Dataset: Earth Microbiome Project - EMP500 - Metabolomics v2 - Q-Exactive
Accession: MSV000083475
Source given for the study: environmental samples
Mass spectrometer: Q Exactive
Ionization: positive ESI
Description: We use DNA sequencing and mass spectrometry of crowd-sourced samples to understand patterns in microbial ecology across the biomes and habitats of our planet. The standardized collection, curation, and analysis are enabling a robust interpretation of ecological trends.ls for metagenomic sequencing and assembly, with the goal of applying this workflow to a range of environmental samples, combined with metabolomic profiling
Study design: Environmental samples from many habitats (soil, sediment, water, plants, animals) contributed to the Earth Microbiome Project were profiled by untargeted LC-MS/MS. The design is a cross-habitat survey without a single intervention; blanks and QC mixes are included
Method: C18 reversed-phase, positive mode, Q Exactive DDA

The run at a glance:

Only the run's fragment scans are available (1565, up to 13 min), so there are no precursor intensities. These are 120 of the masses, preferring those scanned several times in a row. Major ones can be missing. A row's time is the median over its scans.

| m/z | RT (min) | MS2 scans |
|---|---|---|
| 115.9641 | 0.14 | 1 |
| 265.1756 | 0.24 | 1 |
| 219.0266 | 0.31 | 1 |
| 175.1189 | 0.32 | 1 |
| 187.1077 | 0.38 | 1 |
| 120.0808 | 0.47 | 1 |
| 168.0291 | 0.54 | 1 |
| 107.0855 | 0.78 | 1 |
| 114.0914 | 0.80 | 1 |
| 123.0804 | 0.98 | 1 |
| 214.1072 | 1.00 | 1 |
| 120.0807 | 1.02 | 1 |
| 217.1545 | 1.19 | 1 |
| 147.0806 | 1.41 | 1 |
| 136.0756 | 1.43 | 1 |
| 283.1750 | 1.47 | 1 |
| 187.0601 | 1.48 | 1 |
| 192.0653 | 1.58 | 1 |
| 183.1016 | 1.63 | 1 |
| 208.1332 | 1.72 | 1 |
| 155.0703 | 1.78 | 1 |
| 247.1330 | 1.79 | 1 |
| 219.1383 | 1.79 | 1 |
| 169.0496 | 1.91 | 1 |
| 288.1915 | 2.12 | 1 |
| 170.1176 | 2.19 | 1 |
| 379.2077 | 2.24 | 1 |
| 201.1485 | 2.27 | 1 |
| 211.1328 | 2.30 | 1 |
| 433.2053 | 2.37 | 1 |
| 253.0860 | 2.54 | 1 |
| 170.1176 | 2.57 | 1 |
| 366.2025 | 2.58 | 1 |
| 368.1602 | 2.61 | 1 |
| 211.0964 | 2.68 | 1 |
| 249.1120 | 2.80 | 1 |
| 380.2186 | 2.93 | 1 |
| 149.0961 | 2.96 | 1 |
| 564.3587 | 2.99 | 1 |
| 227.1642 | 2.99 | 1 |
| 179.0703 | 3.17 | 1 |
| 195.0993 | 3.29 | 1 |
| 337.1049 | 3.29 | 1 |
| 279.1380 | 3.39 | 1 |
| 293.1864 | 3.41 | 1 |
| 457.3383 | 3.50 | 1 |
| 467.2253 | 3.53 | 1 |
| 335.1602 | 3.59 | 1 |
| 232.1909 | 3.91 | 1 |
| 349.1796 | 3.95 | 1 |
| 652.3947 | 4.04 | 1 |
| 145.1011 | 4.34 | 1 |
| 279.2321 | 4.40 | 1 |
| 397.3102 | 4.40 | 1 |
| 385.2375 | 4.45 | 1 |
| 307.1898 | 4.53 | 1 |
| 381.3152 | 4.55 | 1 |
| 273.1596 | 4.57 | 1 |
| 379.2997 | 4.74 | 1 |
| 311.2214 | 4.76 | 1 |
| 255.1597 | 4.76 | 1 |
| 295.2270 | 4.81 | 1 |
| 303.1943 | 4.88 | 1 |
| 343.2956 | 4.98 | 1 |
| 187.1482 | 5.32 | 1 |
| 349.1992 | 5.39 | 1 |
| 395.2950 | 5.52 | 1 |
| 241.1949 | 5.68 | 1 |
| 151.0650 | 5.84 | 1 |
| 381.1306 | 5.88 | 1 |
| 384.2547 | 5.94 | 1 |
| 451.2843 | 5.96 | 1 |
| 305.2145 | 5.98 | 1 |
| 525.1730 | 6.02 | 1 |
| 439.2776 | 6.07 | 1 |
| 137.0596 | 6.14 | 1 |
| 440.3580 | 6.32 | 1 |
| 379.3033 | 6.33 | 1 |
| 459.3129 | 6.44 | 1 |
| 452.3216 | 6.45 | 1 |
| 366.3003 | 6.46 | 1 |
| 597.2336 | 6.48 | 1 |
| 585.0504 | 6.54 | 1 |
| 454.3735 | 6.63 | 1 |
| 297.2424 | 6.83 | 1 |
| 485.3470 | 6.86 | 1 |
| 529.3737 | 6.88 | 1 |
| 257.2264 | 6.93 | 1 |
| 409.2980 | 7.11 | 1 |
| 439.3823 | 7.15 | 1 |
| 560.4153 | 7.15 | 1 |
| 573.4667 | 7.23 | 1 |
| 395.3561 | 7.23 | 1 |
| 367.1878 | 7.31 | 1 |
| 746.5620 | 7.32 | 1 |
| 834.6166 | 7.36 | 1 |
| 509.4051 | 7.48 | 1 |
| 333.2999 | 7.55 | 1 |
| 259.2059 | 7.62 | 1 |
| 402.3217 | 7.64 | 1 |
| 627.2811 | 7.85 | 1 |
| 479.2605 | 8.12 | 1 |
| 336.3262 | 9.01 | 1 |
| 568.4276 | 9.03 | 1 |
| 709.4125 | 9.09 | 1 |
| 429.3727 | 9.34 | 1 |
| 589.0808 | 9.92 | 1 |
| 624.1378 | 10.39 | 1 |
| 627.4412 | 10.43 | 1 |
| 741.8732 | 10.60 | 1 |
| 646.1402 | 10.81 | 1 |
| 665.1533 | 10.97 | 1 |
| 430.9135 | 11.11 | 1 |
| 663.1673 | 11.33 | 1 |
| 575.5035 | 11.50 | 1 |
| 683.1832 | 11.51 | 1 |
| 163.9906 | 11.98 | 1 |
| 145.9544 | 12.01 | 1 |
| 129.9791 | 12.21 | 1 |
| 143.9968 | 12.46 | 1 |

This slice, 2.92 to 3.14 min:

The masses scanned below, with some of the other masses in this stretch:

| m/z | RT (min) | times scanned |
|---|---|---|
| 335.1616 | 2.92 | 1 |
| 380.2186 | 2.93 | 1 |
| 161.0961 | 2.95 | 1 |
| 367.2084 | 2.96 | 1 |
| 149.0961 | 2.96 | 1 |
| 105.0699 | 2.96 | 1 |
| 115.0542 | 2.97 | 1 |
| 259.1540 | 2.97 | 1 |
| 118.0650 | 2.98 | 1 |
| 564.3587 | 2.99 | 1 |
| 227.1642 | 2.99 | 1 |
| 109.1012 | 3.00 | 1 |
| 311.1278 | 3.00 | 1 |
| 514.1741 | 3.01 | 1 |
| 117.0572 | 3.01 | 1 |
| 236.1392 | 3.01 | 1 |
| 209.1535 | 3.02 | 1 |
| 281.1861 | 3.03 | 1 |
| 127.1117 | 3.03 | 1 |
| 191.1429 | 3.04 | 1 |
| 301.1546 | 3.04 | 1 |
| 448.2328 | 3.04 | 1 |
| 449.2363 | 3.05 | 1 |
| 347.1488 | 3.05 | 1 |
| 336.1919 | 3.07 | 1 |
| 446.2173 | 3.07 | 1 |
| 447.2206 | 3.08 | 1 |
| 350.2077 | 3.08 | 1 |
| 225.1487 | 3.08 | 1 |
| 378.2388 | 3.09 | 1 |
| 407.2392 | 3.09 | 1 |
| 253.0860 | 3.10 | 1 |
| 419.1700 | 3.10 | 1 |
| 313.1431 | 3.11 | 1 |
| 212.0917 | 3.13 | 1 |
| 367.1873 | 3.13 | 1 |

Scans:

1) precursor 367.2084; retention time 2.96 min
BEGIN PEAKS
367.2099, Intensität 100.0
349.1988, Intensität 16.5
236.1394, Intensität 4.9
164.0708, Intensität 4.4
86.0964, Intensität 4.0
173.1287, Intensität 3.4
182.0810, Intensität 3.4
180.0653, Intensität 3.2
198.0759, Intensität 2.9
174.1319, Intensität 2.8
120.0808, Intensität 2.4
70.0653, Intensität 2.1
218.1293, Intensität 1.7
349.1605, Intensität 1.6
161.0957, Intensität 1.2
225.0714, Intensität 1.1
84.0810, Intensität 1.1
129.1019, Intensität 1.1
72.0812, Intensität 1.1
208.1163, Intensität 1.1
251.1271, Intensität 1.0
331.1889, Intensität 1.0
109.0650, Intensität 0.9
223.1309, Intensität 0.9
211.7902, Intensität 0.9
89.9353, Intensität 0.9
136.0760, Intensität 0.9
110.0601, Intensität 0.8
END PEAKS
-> Mass differences fit H2O to 349.1988. Candidate ion formulas, none certain: C16H27N6O4+ 0.74. Top candidate: [M+H]+ of C16H26N6O4. Assuming C16H27N6O4+: peaks explained: 349.1988 C16H25N6O3+, 236.1394 C12H18N3O2+, 223.1309 C9H15N6O+, 218.1293 C12H16N3O+, 198.0759 C9H12NO4+, 182.0810 C9H12NO3+, 180.0653 C9H10NO3+, 173.1287 C8H17N2O2+, 164.0708 C9H10NO2+, 161.0957 C11H13O+, 136.0760 C8H10NO+, 129.1019 C6H13N2O+, 120.0808 C8H10N+, 110.0601 C6H8NO+, 109.0650 C7H9O+, 86.0964 C5H12N+, 84.0810 C5H10N+, 72.0812 C4H10N+, 70.0653 C4H8N+.

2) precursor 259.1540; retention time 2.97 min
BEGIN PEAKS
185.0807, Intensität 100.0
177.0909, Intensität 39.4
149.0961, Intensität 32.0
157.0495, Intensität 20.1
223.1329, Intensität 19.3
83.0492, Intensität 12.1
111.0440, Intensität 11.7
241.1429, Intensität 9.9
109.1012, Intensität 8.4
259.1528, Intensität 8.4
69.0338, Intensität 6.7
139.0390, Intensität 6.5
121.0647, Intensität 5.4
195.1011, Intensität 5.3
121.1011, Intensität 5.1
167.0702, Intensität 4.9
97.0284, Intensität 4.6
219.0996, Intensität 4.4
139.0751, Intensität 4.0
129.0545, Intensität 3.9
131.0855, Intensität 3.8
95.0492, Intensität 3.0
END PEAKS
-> C13H23O5+; most likely C13H22O5 as [M+H]+. No structure assigned.
Assigned peaks: 69.0338 = C4H5O+; 83.0492 = C5H7O+; 97.0284 = C5H5O2+; 109.1012 = C8H13+; 111.0440 = C6H7O2+; 121.0647 = C8H9O+; 121.1011 = C9H13+; 139.0390 = C7H7O3+; 139.0751 = C8H11O2+; 149.0961 = C10H13O+; 157.0495 = C7H9O4+; 177.0909 = C11H13O2+; 185.0807 = C9H13O4+ (loss of C4H10O); 195.1011 = C11H15O3+; 223.1329 = C13H19O3+ (loss of 2 H2O); 241.1429 = C13H21O4+ (loss of H2O); 259.1528 = precursor

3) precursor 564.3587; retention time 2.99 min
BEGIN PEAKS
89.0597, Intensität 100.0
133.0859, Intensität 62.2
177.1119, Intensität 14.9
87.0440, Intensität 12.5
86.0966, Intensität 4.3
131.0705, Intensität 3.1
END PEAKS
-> Tentative: dodecaethylene glycol (C24H50O13, [M+NH4]+), OCCOCCOCCOCCOCCOCCOCCOCCOCCOCCOCCOCCO, or a close isomer.
Assigned peaks: 87.0440 = C4H7O2+; 89.0597 = C4H9O2+; 131.0705 = C6H11O3+; 133.0859 = C6H13O3+; 177.1119 = C8H17O4+

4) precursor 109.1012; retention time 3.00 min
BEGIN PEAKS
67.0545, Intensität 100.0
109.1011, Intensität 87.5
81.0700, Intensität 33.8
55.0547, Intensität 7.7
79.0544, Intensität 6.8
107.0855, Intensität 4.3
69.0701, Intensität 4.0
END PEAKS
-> Ion formula C8H13+; adduct and structure open. May be an in-source fragment.
Assigned peaks: 55.0547 = C4H7+ (loss of C4H6); 67.0545 = C5H7+ (loss of C3H6); 69.0701 = C5H9+ (loss of C3H4); 79.0544 = C6H7+ (loss of C2H6); 81.0700 = C6H9+ (loss of C2H4); 109.1011 = precursor

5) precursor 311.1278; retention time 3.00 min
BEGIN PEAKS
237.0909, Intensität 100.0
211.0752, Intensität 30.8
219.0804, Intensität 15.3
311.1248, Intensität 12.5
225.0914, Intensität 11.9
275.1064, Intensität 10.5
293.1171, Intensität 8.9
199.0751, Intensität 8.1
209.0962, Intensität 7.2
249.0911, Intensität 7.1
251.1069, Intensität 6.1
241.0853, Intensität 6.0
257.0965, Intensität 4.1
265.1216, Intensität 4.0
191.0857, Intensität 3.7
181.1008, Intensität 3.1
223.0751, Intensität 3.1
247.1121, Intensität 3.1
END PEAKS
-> Ion formula C19H19O4+; adduct and structure open.
Assigned peaks: 199.0751 = C13H11O2+; 209.0962 = C15H13O+; 211.0752 = C14H11O2+; 219.0804 = C16H11O+ (loss of C3H8O3); 225.0914 = C15H13O2+ (loss of C4H6O2); 237.0909 = C16H13O2+ (loss of C3H6O2); 241.0853 = C15H13O3+ (loss of C4H6O); 249.0911 = C17H13O2+ (loss of C2H6O2); 251.1069 = C17H15O2+ (loss of C2H4O2); 257.0965 = C19H13O+ (loss of 3 H2O); 275.1064 = C19H15O2+ (loss of 2 H2O); 293.1171 = C19H17O3+ (loss of H2O); 311.1248 = precursor

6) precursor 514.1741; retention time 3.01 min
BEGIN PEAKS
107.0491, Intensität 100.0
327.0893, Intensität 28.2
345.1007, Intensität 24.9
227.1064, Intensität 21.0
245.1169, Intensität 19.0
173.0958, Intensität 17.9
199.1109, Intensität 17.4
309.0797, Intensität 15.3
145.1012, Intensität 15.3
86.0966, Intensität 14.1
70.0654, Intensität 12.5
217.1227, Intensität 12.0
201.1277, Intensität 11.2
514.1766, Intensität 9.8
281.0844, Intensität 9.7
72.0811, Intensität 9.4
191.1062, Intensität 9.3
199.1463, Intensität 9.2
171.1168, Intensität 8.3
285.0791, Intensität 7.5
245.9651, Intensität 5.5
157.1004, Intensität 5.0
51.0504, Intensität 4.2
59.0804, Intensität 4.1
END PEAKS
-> Fragments with one fitting formula: 171.1168 C13H15+, 145.1012 C11H13+, 107.0491 C7H7O+, 86.0966 C5H12N+, 72.0811 C4H10N+, 70.0654 C4H8N+. Candidate ion formulas, none certain: C26H29ClN3O6+ 0.16.

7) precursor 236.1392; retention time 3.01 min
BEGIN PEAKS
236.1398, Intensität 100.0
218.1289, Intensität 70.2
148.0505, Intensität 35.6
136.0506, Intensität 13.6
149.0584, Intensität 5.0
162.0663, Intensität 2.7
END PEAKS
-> Ion formula C12H18N3O2+; adduct and structure open.
Assigned peaks: 136.0506 = C6H6N3O+; 148.0505 = C7H6N3O+ (loss of C5H12O); 218.1289 = C12H16N3O+ (loss of H2O); 236.1398 = precursor

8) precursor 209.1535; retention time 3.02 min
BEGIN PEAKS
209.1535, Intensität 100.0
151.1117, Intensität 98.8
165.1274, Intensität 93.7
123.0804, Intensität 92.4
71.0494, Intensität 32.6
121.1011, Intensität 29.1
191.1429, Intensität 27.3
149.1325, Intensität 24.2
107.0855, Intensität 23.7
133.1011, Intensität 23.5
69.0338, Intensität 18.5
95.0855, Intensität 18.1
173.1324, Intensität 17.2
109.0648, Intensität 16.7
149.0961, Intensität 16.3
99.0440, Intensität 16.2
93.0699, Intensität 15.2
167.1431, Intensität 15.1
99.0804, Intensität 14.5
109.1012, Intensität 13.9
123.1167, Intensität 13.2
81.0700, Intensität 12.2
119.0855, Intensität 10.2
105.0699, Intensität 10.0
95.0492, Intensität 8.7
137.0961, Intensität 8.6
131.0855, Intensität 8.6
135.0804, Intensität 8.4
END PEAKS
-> Ion formula C13H21O2+; adduct and structure open.
Assigned peaks: 69.0338 = C4H5O+; 71.0494 = C4H7O+; 81.0700 = C6H9+; 93.0699 = C7H9+; 95.0492 = C6H7O+; 95.0855 = C7H11+; 99.0440 = C5H7O2+; 99.0804 = C6H11O+; 105.0699 = C8H9+; 107.0855 = C8H11+; 109.0648 = C7H9O+; 109.1012 = C8H13+; 119.0855 = C9H11+ (loss of C4H10O2); 121.1011 = C9H13+ (loss of C4H8O2); 123.0804 = C8H11O+ (loss of C5H10O); 123.1167 = C9H15+ (loss of C4H6O2); 131.0855 = C10H11+; 133.1011 = C10H13+ (loss of C3H8O2); 135.0804 = C9H11O+ (loss of C4H10O); 137.0961 = C9H13O+ (loss of C4H8O); 149.0961 = C10H13O+ (loss of C3H8O); 149.1325 = C11H17+ (loss of C2H4O2); 151.1117 = C10H15O+ (loss of C3H6O); 165.1274 = C11H17O+ (loss of C2H4O); 167.1431 = C11H19O+ (loss of C2H2O); 173.1324 = C13H17+ (loss of 2 H2O); 191.1429 = C13H19O+ (loss of H2O); 209.1535 = precursor

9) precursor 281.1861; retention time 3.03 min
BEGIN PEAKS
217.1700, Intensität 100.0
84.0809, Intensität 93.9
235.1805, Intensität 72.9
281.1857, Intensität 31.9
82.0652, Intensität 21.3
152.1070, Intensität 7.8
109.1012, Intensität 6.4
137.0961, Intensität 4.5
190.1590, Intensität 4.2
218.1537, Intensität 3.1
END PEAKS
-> Tentative composition C15H25N2O3+.
Assigned peaks: 82.0652 = C5H8N+; 84.0809 = C5H10N+; 109.1012 = C8H13+; 137.0961 = C9H13O+; 152.1070 = C9H14NO+; 190.1590 = C13H20N+ (loss of C2H5NO3); 217.1700 = C14H21N2+ (loss of CH2O2 + H2O); 235.1805 = C14H23N2O+ (loss of CH2O2); 281.1857 = precursor

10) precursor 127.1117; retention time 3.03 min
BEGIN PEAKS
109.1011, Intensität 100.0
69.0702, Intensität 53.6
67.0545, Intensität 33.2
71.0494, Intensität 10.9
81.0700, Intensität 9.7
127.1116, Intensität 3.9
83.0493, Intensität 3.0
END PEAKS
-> Ion formula C8H15O+; adduct and structure open.
Assigned peaks: 67.0545 = C5H7+ (loss of C3H8O); 69.0702 = C5H9+ (loss of C3H6O); 71.0494 = C4H7O+ (loss of C4H8); 81.0700 = C6H9+ (loss of C2H6O); 109.1011 = C8H13+ (loss of H2O); 127.1116 = precursor
Possible structures for C8H14O [M+H]+ (probability): sulcatone, CC(=O)CCC=C(C)C (17%); 5-Octen-2-one, CCC=CCCC(C)=O (5%); 5-Methyl-5-hepten-2-one, CC=C(C)CCC(C)=O (5%); other (73%)

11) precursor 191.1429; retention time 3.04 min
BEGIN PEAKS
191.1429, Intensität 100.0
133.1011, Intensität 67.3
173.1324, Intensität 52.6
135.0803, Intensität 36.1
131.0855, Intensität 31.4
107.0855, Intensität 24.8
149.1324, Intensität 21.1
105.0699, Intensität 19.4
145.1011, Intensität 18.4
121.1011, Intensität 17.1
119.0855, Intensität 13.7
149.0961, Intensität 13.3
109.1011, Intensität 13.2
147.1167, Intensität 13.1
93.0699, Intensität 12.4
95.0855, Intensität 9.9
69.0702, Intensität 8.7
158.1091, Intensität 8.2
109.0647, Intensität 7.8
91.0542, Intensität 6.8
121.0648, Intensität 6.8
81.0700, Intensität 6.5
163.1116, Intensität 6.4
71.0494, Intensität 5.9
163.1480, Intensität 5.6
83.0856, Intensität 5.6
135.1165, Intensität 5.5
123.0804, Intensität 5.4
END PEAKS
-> Level 3: related to the [M+H-2H2O]+ ion of Dihydrojasmonic Acid, CCCCCC1C(=O)CCC1CC(=O)O, with +CH2 (+14.0157 Da). Ion formula C13H19O+. Suggests one more CH2 (methylated form or homolog). The formula is firmer than the structure.
Assigned peaks: 69.0702 = C5H9+; 71.0494 = C4H7O+; 81.0700 = C6H9+; 83.0856 = C6H11+; 91.0542 = C7H7+; 93.0699 = C7H9+ (loss of C6H10O); 95.0855 = C7H11+ (loss of C6H8O); 105.0699 = C8H9+ (loss of C5H10O); 107.0855 = C8H11+ (loss of C5H8O); 109.0647 = C7H9O+ (loss of C6H10); 109.1011 = C8H13+ (loss of C5H6O); 119.0855 = C9H11+ (loss of C4H8O); 121.0648 = C8H9O+ (loss of C5H10); 121.1011 = C9H13+ (loss of C4H6O); 123.0804 = C8H11O+ (loss of C5H8); 131.0855 = C10H11+ (loss of C3H8O); 133.1011 = C10H13+ (loss of C3H6O); 135.0803 = C9H11O+ (loss of C4H8); 135.1165 = C10H15+ (loss of C3H4O); 145.1011 = C11H13+ (loss of C2H6O); 147.1167 = C11H15+ (loss of C2H4O); 149.0961 = C10H13O+ (loss of C3H6); 149.1324 = C11H17+ (loss of C2H2O); 158.1091 = C12H14+•; 163.1116 = C11H15O+ (loss of C2H4); 163.1480 = C12H19+ (loss of CO); 173.1324 = C13H17+ (loss of H2O); 191.1429 = precursor

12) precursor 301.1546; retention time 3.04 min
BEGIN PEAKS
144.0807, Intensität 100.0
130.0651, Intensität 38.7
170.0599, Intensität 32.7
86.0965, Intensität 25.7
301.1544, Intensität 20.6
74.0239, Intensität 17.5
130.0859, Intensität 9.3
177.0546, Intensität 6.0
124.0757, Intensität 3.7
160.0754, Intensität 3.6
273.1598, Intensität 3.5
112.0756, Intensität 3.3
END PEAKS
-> Ion formula C17H21N2O3+; adduct and structure open.
Assigned peaks: 74.0239 = C2H4NO2+; 86.0965 = C5H12N+; 130.0651 = C9H8N+; 130.0859 = C6H12NO2+; 144.0807 = C10H10N+; 170.0599 = C11H8NO+; 177.0546 = C10H9O3+; 301.1544 = precursor

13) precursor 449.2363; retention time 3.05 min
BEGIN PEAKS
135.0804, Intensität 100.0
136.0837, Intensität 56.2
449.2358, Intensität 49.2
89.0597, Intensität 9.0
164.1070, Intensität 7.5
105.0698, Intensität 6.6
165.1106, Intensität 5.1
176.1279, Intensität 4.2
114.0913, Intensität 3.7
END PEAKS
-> Tentative composition C20H34N4NaO6+. Another ion of the same compound would help confirm this.
Assigned peaks: 89.0597 = C4H9O2+; 105.0698 = C8H9+; 135.0804 = C9H11O+; 136.0837 = C5H11N3Na+; 164.1070 = C10H14NO+; 165.1106 = C6H14N4Na+; 176.1279 = C8H18NO3+; 449.2358 = precursor

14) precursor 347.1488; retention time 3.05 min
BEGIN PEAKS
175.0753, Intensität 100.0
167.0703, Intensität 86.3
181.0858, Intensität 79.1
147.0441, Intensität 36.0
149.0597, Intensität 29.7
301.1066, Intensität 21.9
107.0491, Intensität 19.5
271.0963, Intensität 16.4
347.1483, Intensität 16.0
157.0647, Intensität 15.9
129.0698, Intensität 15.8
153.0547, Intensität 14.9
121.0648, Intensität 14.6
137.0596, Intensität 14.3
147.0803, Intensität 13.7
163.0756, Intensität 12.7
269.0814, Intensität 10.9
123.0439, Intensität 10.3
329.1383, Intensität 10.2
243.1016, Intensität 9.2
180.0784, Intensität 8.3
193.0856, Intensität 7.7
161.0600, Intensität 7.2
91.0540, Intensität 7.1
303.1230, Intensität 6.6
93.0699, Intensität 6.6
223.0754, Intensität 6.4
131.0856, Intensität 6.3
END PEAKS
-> Ion formula C19H23O6+; adduct and structure open.
Assigned peaks: 91.0540 = C7H7+; 93.0699 = C7H9+; 107.0491 = C7H7O+; 121.0648 = C8H9O+; 123.0439 = C7H7O2+; 129.0698 = C10H9+; 131.0856 = C10H11+; 137.0596 = C8H9O2+; 147.0441 = C9H7O2+; 147.0803 = C10H11O+; 149.0597 = C9H9O2+; 153.0547 = C8H9O3+; 157.0647 = C11H9O+; 161.0600 = C10H9O2+; 163.0756 = C10H11O2+; 167.0703 = C9H11O3+; 175.0753 = C11H11O2+; 181.0858 = C10H13O3+; 193.0856 = C11H13O3+; 243.1016 = C15H15O3+; 269.0814 = C16H13O4+; 271.0963 = C16H15O4+ (loss of C3H8O2); 301.1066 = C17H17O5+ (loss of C2H6O); 303.1230 = C17H19O5+ (loss of C2H4O); 329.1383 = C19H21O5+ (loss of H2O); 347.1483 = precursor

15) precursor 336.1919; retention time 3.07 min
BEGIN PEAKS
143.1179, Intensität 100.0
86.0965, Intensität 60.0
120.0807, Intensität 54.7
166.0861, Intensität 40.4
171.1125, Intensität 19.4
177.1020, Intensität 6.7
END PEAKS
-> C17H26N3O4+; most likely C17H25N3O4 as [M+H]+. No structure assigned.
Assigned peaks: 86.0965 = C5H12N+; 120.0807 = C8H10N+; 143.1179 = C7H15N2O+; 166.0861 = C9H12NO2+; 171.1125 = C8H15N2O2+; 177.1020 = C10H13N2O+
Possible structures for C17H25N3O4 [M+H]+ (probability): Gly-Leu-Phe, CC(C)CC(NC(=O)CN)C(=O)NC(Cc1ccccc1)C(=O)O (20%); Leu-Gly-Phe, CC(C)CC(N)C(=O)NCC(=O)NC(Cc1ccccc1)C(=O)O (5%); Val-Ala-Phe, CC(NC(=O)C(N)C(C)C)C(=O)NC(Cc1ccccc1)C(=O)O (4%); other (71%)

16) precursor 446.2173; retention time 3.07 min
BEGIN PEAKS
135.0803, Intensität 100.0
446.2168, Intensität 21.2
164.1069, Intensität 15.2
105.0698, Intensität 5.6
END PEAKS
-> Tentative composition C24H32NO7+. Another ion of the same compound would help confirm this.
Assigned peaks: 105.0698 = C8H9+; 135.0803 = C9H11O+; 164.1069 = C10H14NO+; 446.2168 = precursor

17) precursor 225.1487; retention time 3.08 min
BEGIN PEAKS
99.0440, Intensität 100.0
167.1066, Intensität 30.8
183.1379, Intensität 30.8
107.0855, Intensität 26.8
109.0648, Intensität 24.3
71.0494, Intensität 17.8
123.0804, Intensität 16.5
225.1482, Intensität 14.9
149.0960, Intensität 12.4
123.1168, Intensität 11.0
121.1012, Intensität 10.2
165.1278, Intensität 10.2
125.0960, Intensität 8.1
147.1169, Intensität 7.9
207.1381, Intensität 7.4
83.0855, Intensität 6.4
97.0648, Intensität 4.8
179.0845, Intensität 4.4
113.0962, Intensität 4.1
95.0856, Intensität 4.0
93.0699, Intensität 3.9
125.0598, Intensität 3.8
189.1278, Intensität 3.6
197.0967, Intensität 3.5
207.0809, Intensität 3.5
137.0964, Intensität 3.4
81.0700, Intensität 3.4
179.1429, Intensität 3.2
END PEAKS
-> Ion formula C13H21O3+; adduct and structure open.
Assigned peaks: 71.0494 = C4H7O+; 83.0855 = C6H11+; 97.0648 = C6H9O+; 99.0440 = C5H7O2+; 107.0855 = C8H11+; 109.0648 = C7H9O+; 113.0962 = C7H13O+; 121.1012 = C9H13+; 123.0804 = C8H11O+; 123.1168 = C9H15+; 125.0960 = C8H13O+; 147.1169 = C11H15+ (loss of C2H6O3); 149.0960 = C10H13O+ (loss of C3H8O2); 165.1278 = C11H17O+ (loss of C2H4O2); 167.1066 = C10H15O2+ (loss of C3H6O); 183.1379 = C11H19O2+ (loss of C2H2O); 207.1381 = C13H19O2+ (loss of H2O); 225.1482 = precursor

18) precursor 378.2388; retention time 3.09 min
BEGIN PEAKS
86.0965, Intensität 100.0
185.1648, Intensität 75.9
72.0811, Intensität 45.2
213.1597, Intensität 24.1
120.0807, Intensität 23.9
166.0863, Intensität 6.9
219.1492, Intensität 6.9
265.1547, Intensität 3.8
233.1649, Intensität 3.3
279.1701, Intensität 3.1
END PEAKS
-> C20H32N3O4+; most likely C20H31N3O4 as [M+H]+. No structure assigned. Likely class: Polypeptides.
Assigned peaks: 72.0811 = C4H10N+; 86.0965 = C5H12N+; 120.0807 = C8H10N+; 166.0863 = C9H12NO2+; 185.1648 = C10H21N2O+; 213.1597 = C11H21N2O2+; 219.1492 = C13H19N2O+
Possible structures for C20H31N3O4 [M+H]+ (probability): Ile-Val-Phe, CCC(C)C(N)C(=O)NC(C(=O)NC(Cc1ccccc1)C(=O)O)C(C)C (44%); Leu-Val-Phe, CC(C)CC(N)C(=O)NC(C(=O)NC(Cc1ccccc1)C(=O)O)C(C)C (4%); Val-Ile-Phe, CCC(C)C(NC(=O)C(N)C(C)C)C(=O)NC(Cc1ccccc1)C(=O)O (3%); other (49%)

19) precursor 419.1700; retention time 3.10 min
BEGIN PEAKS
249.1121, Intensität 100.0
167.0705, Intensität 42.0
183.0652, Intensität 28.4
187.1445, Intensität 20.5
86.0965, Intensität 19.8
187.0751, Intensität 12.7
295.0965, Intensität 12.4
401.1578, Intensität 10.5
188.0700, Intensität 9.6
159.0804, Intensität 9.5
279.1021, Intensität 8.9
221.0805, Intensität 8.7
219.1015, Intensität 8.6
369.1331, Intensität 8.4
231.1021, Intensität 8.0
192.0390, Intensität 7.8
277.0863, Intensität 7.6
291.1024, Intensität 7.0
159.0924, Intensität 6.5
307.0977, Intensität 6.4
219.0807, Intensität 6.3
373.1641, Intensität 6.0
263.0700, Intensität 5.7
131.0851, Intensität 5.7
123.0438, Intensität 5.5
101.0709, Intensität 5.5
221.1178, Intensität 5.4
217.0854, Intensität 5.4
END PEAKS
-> Fragments with one fitting formula: 167.0705 C9H11O3+, 131.0851 C10H11+, 123.0438 C7H7O2+, 101.0709 C4H9N2O+, 86.0965 C5H12N+. Possible markers: 86.0965 (leucine or isoleucine immonium).

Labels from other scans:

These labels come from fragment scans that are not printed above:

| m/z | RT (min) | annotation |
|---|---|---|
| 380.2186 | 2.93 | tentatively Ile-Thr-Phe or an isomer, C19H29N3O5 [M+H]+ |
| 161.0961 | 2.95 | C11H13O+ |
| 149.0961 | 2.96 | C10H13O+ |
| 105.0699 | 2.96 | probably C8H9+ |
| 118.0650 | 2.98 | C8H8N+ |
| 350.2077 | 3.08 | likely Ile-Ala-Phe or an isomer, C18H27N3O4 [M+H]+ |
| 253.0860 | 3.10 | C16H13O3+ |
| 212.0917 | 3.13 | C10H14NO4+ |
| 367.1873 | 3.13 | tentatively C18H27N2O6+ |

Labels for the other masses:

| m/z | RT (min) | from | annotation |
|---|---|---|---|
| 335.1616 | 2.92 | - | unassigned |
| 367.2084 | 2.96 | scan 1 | unassigned |
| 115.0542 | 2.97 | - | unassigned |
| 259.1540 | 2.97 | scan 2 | probably C13H22O5 [M+H]+ |
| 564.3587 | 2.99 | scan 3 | tentatively dodecaethylene glycol or an isomer, C24H50O13 [M+NH4]+, usually a lab contaminant |
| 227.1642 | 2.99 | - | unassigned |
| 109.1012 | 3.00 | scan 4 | C8H13+ |
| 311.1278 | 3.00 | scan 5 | C19H19O4+ |
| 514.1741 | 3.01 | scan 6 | unassigned |
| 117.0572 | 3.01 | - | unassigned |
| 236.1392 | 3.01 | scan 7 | C12H18N3O2+ |
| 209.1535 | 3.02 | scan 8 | C13H21O2+ |
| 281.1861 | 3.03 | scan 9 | tentatively C15H25N2O3+ |
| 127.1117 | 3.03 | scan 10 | C8H15O+ |
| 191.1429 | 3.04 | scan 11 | C13H19O+ |
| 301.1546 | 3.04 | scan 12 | C17H21N2O3+ |
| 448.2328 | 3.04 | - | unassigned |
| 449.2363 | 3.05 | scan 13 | tentatively C20H34N4NaO6+ |
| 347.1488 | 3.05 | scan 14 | C19H23O6+ |
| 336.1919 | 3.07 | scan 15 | probably C17H25N3O4 [M+H]+ |
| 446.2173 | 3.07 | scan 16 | tentatively C24H32NO7+ |
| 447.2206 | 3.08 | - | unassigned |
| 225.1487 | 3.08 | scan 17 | C13H21O3+ |
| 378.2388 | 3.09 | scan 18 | probably C20H31N3O4 [M+H]+ |
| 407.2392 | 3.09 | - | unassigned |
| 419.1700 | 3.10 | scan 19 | unassigned |
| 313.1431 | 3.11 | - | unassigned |